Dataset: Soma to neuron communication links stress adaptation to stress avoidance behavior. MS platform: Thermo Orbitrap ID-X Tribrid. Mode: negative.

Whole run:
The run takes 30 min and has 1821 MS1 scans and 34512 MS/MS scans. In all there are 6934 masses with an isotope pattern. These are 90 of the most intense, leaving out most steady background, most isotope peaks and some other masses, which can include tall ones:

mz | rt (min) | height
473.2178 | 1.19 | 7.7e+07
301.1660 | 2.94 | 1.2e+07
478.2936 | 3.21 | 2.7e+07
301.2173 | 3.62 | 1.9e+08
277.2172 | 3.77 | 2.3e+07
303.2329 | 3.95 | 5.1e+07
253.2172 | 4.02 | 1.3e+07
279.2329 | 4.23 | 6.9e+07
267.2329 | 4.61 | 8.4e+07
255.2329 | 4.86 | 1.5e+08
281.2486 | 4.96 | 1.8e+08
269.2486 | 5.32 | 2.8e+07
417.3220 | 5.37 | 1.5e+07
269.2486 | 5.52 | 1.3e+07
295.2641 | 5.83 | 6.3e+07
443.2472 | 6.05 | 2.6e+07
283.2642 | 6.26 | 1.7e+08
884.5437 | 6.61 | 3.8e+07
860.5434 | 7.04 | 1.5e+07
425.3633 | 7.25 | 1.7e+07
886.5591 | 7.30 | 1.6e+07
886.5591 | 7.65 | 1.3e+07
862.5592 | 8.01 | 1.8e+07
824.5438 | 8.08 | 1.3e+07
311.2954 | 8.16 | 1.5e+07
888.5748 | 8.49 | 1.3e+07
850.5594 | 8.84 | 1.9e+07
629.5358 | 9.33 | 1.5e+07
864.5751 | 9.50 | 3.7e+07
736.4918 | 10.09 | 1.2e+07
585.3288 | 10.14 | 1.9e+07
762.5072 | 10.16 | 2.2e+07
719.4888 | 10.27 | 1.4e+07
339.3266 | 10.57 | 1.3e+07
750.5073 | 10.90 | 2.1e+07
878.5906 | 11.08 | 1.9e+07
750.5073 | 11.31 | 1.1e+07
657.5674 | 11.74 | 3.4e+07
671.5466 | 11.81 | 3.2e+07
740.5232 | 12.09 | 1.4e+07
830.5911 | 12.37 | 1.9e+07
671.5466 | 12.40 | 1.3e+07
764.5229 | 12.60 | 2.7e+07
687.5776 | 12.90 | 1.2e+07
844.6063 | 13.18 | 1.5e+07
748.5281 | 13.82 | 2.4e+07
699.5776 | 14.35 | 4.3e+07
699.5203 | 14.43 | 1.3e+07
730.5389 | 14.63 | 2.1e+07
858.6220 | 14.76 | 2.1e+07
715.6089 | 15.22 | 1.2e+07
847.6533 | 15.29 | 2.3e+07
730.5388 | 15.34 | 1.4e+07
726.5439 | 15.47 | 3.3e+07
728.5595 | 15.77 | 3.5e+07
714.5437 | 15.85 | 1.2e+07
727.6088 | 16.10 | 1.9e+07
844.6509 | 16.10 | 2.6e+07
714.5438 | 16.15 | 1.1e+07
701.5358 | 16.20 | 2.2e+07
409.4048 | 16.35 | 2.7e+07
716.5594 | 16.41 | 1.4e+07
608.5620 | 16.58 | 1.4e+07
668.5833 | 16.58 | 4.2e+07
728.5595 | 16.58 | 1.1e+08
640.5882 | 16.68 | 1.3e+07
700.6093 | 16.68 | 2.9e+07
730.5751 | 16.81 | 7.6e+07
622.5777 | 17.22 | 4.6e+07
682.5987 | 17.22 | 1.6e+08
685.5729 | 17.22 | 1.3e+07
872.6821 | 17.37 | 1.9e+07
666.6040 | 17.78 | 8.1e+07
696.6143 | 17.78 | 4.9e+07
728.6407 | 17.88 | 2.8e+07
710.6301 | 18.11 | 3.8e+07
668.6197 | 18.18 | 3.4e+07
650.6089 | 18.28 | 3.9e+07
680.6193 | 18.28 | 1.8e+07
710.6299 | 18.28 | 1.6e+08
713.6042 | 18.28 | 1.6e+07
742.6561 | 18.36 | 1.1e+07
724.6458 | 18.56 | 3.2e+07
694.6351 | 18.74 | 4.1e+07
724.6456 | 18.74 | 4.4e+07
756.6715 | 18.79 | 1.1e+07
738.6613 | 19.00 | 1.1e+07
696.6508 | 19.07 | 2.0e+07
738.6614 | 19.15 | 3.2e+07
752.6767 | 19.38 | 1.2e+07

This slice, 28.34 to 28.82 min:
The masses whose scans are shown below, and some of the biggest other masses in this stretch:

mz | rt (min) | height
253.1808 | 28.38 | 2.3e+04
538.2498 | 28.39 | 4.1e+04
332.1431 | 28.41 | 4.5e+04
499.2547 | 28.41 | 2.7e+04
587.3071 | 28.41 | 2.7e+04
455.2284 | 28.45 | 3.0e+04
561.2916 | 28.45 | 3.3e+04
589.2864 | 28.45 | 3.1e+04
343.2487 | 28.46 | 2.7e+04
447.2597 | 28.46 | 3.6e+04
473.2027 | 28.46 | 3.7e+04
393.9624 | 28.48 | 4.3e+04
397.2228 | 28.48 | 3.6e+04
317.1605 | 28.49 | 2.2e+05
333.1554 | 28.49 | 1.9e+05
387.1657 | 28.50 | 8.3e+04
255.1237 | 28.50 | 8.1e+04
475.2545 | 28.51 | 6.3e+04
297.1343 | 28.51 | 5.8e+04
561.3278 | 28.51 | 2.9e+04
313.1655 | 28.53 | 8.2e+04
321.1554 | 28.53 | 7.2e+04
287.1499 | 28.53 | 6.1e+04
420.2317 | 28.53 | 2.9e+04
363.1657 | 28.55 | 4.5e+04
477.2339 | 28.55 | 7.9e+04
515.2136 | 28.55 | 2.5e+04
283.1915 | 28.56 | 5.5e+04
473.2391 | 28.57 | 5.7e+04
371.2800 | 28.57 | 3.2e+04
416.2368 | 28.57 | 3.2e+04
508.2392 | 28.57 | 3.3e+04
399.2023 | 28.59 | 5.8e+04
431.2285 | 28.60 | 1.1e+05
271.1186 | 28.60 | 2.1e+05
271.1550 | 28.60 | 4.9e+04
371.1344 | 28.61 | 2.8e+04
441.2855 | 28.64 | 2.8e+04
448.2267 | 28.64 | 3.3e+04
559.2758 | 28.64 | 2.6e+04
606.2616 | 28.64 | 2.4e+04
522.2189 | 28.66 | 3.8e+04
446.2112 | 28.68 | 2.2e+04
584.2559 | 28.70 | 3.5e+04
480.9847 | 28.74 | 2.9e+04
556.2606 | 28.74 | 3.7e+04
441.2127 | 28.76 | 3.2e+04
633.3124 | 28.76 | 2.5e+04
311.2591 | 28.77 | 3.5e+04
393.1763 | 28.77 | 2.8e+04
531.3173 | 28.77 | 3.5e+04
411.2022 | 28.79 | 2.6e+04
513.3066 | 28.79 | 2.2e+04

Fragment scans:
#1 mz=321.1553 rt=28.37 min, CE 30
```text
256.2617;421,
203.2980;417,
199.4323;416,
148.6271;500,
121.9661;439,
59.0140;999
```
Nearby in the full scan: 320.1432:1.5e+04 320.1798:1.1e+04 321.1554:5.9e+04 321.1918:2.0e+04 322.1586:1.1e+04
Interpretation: Ion formula probably C14H25O8-. Some main peaks are unassigned, so the spectrum may be mixed.

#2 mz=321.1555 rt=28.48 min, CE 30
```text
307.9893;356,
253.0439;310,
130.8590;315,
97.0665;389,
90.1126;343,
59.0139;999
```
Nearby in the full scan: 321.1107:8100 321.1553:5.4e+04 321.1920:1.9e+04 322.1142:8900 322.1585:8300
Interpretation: Ion formula probably C14H25O8-.
Fragment ions:
  59.0139: C2H3O2-
  97.0665: C6H9O-

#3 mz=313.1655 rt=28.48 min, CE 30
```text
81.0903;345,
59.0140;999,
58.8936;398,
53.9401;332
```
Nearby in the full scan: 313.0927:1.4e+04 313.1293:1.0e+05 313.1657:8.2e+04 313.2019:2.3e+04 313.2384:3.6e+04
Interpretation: Ion formula C16H25O6-; adduct and structure open. This scan alone may not settle the call. The spectrum may be mixed.

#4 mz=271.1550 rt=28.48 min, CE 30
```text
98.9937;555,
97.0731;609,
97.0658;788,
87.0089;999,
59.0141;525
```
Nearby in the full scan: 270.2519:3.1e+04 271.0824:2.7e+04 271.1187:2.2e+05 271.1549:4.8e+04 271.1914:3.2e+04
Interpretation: Ion formula probably C14H23O5-. The spectrum may be mixed.
Fragment ions:
  59.0141: C2H3O2-
  87.0089: C3H3O3-
  97.0658: C6H9O-

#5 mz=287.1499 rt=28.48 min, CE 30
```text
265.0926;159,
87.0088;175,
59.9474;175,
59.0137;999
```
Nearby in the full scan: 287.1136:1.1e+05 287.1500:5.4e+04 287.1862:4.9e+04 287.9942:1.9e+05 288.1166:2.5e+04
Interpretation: Likely formula C14H24O6 ([M-H]-, ion C14H23O6-). The spectrum may be mixed.
Fragment ions:
  59.0137: C2H3O2-
  87.0088: C3H3O3-

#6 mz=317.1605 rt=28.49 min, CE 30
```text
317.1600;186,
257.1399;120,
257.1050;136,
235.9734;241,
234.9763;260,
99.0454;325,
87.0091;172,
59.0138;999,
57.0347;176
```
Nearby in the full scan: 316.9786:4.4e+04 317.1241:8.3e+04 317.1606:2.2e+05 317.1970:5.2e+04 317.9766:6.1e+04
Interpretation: Ion formula probably C15H25O7-.
Fragment ions:
  57.0347: C3H5O-
  59.0138: C2H3O2-
  87.0091: C3H3O3-
  99.0454: C5H7O2-
  257.1399: C13H21O5- (loss of C2H4O2)
  317.1600: precursor

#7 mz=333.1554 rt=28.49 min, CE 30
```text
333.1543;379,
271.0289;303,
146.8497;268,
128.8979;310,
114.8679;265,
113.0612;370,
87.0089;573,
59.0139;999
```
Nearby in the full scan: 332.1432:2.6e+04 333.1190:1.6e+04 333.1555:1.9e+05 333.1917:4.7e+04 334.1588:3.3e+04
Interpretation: Ion formula probably C15H25O8-.
Fragment ions:
  59.0139: C2H3O2-
  87.0089: C3H3O3-
  113.0612: C6H9O2-
  333.1543: precursor

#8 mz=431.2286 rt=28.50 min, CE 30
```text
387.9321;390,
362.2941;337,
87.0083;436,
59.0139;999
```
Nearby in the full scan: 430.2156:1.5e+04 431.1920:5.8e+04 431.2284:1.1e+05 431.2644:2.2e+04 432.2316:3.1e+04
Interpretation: Ion formula C21H35O9-; adduct and structure open. This scan alone may not settle the call.
Fragment ions:
  59.0139: C2H3O2-
  87.0083: C3H3O3-

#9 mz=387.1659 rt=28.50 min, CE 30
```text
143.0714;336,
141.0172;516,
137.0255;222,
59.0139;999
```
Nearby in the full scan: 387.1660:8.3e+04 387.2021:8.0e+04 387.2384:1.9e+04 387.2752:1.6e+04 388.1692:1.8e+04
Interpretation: Ion formula probably C18H27O9-. The spectrum may be mixed.
Fragment ions:
  59.0139: C2H3O2-
  143.0714: C7H11O3-

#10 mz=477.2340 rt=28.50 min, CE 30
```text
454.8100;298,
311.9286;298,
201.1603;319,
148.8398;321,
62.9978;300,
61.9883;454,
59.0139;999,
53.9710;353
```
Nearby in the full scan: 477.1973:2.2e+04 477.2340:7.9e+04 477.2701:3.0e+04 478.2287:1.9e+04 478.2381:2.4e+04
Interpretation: Ion formula probably C22H37O11-. This scan alone may not settle the call. Some main peaks are unassigned, so the spectrum may be mixed.

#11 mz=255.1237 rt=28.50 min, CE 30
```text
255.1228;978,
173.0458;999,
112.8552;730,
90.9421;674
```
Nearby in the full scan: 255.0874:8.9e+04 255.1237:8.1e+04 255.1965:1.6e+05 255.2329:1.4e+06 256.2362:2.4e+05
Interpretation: Ion formula probably C13H19O5-. This scan alone may not settle the call. The spectrum may be mixed.

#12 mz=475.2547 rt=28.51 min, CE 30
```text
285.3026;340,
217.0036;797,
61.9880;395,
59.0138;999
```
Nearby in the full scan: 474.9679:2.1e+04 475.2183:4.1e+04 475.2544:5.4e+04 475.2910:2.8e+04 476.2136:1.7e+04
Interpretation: Ion formula probably C23H39O10-. This ion alone may not settle the call. Some main peaks are unassigned, so the spectrum may be mixed. The spectrum may be mixed.

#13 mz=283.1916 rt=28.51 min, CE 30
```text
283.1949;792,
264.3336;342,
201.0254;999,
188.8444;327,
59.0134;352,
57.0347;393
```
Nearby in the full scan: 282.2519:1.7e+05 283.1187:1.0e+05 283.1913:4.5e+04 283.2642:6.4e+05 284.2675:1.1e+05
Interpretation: Ion formula probably C16H27O4-. This scan alone may not settle the call. The spectrum may be mixed.

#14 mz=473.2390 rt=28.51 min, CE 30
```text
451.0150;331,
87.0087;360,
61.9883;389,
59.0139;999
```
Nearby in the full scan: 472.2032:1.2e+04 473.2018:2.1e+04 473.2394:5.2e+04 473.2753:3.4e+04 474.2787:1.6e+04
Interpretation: Ion formula probably C23H37O10-. This scan alone may not settle the call. The spectrum may be mixed.
Fragment ions:
  59.0139: C2H3O2-
  87.0087: C3H3O3-

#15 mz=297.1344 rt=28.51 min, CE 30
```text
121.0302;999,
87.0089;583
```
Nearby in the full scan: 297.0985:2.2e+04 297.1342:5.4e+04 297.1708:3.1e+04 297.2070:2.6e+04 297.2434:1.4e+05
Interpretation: Ion formula probably C15H21O6-. The spectrum may be mixed.
Fragment ions:
  87.0089: C3H3O3-
  121.0302: C7H5O2-

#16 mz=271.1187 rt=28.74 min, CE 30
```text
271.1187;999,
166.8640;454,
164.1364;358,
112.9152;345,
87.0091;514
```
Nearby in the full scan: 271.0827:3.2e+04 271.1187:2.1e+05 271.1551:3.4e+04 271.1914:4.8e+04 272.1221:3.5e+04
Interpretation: Ion formula C13H19O6-; adduct and structure open. This scan alone may not settle the call.

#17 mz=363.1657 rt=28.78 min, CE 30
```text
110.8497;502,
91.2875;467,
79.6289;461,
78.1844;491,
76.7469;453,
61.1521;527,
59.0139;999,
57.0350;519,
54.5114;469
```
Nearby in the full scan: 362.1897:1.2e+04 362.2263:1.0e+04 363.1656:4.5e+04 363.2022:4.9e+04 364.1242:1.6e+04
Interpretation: Ion formula probably C16H27O9-. Some main peaks are unassigned, so the spectrum may be mixed. The spectrum may be mixed.

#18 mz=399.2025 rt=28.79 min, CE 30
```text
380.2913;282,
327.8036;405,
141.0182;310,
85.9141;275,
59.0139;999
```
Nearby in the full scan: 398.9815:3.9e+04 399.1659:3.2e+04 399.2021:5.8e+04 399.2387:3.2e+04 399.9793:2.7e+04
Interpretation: Ion formula probably C20H31O8-. This scan alone may not settle the call. The spectrum may be mixed.

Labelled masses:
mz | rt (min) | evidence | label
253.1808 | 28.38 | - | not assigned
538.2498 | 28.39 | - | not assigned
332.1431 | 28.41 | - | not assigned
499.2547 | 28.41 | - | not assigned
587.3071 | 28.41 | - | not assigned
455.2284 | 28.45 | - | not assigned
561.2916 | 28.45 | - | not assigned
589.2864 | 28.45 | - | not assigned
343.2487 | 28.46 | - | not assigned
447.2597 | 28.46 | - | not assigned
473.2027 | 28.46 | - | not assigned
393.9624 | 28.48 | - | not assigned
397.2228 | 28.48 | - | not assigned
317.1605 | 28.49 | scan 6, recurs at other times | tentatively C15H25O7- (perhaps background, or a peak's tail)
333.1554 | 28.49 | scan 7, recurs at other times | tentatively C15H25O8- (perhaps background, or a peak's tail)
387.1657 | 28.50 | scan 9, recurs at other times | tentatively C18H27O9- (the spectrum may be mixed) (perhaps background, or a peak's tail)
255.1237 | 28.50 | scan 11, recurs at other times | tentatively C13H19O5- (the spectrum may be mixed) (perhaps background, or a peak's tail)
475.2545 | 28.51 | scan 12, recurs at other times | tentatively C23H39O10- (the spectrum may be mixed) (perhaps background, or a peak's tail)
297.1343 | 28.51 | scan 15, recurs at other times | tentatively C15H21O6- (the spectrum may be mixed) (perhaps background, or a peak's tail)
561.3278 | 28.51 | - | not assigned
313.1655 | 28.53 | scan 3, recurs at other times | probably C16H25O6- (the spectrum may be mixed) (perhaps background, or a peak's tail)
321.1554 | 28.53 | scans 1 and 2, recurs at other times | tentatively C14H25O8- (the spectrum may be mixed) (perhaps background, or a peak's tail)
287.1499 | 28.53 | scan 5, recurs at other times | probably C14H24O6 [M-H]- (the spectrum may be mixed) (perhaps background, or a peak's tail)
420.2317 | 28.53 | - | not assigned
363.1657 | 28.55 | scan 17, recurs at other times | tentatively C16H27O9- (the spectrum may be mixed) (perhaps background, or a peak's tail)
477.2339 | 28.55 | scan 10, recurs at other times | tentatively C22H37O11- (the spectrum may be mixed) (perhaps background, or a peak's tail)
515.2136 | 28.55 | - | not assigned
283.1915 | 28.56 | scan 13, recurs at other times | tentatively C16H27O4- (the spectrum may be mixed) (perhaps background, or a peak's tail)
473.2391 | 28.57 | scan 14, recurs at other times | tentatively C23H37O10- (the spectrum may be mixed) (perhaps background, or a peak's tail)
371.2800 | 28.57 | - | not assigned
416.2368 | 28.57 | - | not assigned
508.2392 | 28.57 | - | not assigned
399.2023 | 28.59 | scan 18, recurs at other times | tentatively C20H31O8- (the spectrum may be mixed) (perhaps background, or a peak's tail)
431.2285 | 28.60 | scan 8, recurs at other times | probably C21H35O9- (perhaps background, or a peak's tail)
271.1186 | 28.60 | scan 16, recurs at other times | probably C13H19O6- (perhaps background, or a peak's tail)
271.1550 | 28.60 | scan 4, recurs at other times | tentatively C14H23O5- (the spectrum may be mixed) (perhaps background, or a peak's tail)
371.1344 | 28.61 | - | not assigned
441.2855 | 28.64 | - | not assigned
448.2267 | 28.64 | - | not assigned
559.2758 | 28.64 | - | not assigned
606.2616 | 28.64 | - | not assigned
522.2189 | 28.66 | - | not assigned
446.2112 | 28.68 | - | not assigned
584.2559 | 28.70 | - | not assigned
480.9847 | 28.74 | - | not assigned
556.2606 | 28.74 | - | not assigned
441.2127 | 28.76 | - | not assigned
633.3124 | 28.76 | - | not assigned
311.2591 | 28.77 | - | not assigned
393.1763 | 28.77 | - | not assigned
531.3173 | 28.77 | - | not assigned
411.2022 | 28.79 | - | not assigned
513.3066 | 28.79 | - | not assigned